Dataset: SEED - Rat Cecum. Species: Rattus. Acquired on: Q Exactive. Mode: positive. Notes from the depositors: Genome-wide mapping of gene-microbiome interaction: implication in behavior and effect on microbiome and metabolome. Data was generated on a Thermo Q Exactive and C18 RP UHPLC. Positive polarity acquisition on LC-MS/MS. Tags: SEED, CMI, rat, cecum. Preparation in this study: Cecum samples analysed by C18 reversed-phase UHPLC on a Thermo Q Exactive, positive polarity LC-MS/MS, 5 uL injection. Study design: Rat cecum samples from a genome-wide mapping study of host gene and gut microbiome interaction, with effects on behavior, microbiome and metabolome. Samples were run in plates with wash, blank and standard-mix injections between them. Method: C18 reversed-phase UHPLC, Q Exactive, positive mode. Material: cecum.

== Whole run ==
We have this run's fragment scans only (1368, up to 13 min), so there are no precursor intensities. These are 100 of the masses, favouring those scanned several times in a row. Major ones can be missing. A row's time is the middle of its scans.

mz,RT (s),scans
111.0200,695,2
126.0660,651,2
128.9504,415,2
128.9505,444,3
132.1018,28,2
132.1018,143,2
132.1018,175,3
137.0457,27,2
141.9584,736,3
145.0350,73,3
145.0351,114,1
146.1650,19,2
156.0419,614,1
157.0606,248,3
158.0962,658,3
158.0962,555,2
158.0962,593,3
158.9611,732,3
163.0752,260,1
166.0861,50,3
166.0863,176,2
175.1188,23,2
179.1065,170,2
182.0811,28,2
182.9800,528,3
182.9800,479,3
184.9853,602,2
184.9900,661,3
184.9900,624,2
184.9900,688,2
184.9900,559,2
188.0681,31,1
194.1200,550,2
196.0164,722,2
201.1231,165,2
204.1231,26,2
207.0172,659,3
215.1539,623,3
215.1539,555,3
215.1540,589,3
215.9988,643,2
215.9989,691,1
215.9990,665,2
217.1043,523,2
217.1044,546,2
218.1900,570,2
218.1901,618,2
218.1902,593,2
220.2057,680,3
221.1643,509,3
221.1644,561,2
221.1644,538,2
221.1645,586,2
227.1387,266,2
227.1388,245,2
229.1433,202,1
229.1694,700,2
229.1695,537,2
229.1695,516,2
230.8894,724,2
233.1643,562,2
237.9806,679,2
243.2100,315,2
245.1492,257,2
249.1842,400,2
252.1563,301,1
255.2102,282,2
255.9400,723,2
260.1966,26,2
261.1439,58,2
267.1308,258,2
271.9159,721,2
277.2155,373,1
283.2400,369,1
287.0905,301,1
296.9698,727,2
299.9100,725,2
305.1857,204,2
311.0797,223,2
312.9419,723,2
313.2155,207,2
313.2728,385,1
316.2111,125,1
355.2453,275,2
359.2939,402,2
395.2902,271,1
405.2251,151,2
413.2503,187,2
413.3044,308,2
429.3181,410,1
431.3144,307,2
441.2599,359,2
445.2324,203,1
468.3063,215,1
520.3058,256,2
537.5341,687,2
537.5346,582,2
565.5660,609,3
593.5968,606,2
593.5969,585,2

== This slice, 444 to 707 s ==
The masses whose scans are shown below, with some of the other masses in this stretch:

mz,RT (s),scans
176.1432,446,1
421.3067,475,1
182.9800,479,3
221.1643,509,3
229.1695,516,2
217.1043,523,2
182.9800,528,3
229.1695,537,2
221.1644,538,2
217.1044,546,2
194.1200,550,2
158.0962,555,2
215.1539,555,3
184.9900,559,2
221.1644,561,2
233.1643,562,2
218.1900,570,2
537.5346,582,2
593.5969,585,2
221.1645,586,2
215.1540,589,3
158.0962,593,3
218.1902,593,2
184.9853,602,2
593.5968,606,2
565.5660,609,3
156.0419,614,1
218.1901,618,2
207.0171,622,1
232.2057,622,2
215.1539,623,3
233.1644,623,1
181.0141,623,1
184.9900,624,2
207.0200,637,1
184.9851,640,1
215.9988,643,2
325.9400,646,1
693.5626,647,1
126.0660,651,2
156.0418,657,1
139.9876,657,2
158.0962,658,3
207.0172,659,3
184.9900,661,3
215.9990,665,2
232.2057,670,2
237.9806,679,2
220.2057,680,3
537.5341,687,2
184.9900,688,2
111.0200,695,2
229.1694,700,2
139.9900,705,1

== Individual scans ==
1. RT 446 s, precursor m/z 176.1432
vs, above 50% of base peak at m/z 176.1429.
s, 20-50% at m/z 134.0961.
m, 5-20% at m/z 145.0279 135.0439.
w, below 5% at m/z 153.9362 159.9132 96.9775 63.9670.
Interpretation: Ion formula C12H18N+; adduct and structure open.
Assigned peaks: 134.0961: C9H12N+ (loss of C3H6); 176.1429: precursor

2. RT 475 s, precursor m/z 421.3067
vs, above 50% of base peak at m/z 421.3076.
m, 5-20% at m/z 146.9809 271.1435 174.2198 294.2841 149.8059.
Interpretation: Ion formula probably C24H46KO3+. This ion alone may not settle the call.

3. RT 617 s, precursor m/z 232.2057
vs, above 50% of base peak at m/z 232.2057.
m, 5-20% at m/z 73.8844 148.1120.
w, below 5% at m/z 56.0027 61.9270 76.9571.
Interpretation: Ion formula C16H26N+; adduct and structure open. A better scan would help confirm this.

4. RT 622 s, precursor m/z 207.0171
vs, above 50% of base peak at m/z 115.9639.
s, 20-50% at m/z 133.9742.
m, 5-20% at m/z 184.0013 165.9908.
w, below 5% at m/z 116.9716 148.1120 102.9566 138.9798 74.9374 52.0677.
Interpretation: Likely inorganic or metal-containing ion.

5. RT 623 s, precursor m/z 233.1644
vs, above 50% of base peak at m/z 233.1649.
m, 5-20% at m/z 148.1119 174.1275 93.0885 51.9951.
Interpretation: Ion C14H21N2O+, likely [M+H]+ of C14H20N2O; structure open.
Assigned peaks: 51.9951: C3O+•; 148.1119: C10H14N+ (loss of C4H7NO); 174.1275: C12H16N+ (loss of C2H5NO); 233.1649: precursor

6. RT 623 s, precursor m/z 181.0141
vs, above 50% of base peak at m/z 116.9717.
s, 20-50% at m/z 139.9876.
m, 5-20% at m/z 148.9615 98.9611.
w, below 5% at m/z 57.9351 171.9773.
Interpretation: Likely inorganic or metal-containing ion.

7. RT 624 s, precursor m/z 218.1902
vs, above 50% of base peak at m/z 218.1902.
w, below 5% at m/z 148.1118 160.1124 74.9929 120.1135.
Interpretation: Ion C15H24N+, likely [M+H]+ of C15H23N; structure open.
Assigned peaks: 148.1118: C10H14N+ (loss of C5H10); 160.1124: C11H14N+ (loss of C4H10); 218.1902: precursor
Ranked candidates for C15H23N [M+H]+: 3,5,5,8,8-pentamethyl-6,7-dihydronaphthalen-2-amine, Cc1cc2c(cc1N)C(C)(C)CCC2(C)C, p=40%; CC(C)C1Cc2cnc(C(C)(C)C)cc2C1, p=5%; Myrmicarin 217, CCCc1c(CC)c2n3c1CCC3CCC2, p=3%; something else, p=52%

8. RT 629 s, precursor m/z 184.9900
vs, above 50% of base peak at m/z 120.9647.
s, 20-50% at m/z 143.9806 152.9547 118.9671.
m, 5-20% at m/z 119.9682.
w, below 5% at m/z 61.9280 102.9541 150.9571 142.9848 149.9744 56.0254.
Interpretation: Likely inorganic or metal-containing ion.

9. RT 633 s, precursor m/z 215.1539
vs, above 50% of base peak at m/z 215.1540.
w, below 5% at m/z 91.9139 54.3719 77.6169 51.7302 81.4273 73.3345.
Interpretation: Ion formula probably C14H19N2+. A better scan would help confirm this.

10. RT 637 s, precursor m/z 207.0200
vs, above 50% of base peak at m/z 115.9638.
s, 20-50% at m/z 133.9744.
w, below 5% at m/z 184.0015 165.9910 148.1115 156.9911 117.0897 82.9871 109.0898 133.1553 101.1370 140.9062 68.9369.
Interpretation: Likely inorganic or metal-containing ion. A better scan would help confirm this.

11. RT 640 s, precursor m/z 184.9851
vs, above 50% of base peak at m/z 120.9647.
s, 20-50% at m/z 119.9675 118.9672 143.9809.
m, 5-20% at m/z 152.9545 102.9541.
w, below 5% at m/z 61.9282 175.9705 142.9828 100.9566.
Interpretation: Likely inorganic or metal-containing ion.

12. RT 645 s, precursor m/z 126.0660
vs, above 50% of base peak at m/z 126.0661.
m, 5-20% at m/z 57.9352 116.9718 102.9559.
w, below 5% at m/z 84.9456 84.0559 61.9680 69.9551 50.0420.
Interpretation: Ion formula probably C5H8N3O+.

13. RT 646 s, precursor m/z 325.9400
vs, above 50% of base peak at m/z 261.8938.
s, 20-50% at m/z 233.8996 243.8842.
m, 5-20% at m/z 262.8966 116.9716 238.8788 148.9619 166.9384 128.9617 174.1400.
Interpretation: Likely inorganic or metal-containing ion.

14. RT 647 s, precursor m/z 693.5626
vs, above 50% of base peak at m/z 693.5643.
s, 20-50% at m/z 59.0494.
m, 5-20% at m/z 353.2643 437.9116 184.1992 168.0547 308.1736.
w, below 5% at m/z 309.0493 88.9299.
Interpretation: By mass alone: 168.0547 C10H6N3+, 59.0494 C3H7O+.

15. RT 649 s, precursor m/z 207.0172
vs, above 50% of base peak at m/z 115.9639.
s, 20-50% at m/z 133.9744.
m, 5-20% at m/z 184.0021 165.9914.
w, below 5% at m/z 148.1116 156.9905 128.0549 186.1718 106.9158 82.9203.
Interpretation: Likely inorganic or metal-containing ion.

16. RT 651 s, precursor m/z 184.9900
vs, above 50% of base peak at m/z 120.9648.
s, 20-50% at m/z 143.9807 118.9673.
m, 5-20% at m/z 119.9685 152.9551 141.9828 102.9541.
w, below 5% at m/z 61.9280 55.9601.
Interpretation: Likely inorganic or metal-containing ion.

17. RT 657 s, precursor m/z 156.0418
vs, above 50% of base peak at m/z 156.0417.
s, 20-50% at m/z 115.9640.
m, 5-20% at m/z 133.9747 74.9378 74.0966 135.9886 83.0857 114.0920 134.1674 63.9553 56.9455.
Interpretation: Likely inorganic or metal-containing ion. A better scan would help confirm this.

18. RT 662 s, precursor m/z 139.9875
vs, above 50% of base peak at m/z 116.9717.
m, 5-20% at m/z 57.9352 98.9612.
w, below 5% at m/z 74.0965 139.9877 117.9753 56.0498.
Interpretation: Likely inorganic or metal-containing ion. A better scan would help confirm this.

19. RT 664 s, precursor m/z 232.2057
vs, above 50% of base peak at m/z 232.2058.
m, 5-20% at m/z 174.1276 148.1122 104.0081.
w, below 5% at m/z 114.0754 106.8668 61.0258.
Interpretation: Ion formula probably C16H26N+. A better scan would help confirm this.
Assigned peaks: 148.1122: C10H14N+ (loss of C6H12); 174.1276: C12H16N+ (loss of C4H10); 232.2058: precursor

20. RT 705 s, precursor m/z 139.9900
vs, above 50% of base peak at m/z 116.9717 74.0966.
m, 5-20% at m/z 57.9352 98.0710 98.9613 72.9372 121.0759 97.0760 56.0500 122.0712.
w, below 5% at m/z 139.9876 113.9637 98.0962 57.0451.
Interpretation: No confident match or formula.

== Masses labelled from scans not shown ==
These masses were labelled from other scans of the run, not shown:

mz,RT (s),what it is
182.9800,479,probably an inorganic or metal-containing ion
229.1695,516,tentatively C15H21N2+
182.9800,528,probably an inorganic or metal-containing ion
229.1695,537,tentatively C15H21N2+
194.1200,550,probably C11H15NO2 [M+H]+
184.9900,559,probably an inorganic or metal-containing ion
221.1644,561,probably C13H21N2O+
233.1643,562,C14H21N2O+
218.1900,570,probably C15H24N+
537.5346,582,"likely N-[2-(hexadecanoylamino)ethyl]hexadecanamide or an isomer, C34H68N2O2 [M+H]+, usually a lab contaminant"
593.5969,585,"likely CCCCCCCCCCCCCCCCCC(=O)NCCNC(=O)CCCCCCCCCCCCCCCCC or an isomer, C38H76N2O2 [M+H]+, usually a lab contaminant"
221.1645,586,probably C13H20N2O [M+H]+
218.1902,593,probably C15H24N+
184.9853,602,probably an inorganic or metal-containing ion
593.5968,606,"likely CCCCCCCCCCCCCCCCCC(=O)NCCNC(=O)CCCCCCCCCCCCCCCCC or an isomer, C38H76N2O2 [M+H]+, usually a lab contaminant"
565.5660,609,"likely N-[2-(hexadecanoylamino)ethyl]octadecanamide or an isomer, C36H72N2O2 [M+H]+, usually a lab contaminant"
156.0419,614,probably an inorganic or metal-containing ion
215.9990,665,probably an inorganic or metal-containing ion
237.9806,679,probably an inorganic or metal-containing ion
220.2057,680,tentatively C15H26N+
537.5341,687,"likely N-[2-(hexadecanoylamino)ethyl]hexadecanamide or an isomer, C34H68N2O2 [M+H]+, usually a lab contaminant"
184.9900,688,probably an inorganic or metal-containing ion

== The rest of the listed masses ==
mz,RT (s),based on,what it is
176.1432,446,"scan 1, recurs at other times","C12H18N+ (perhaps background, or a peak's tail)"
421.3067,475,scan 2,tentatively C24H46KO3+
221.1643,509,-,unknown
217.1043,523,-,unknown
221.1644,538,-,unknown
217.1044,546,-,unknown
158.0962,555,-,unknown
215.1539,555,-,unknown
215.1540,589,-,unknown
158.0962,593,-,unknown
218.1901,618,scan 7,probably C15H23N [M+H]+
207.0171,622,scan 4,probably an inorganic or metal-containing ion
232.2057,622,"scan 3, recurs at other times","probably C16H26N+ (perhaps background, or a peak's tail)"
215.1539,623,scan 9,tentatively C14H19N2+
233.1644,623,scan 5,probably C14H20N2O [M+H]+
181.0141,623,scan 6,probably an inorganic or metal-containing ion
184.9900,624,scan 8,probably an inorganic or metal-containing ion
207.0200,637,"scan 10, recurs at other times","probably an inorganic or metal-containing ion (perhaps background, or a peak's tail)"
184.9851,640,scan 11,probably an inorganic or metal-containing ion
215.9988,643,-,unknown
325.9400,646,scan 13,probably an inorganic or metal-containing ion
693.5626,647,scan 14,unknown
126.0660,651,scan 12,tentatively C5H8N3O+
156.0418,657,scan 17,probably an inorganic or metal-containing ion
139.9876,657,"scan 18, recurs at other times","probably an inorganic or metal-containing ion (perhaps background, or a peak's tail)"
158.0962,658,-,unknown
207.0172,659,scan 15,probably an inorganic or metal-containing ion
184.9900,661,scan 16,probably an inorganic or metal-containing ion
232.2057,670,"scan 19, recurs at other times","tentatively C16H26N+ (perhaps background, or a peak's tail)"
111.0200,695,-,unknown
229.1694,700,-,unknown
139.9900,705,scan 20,unknown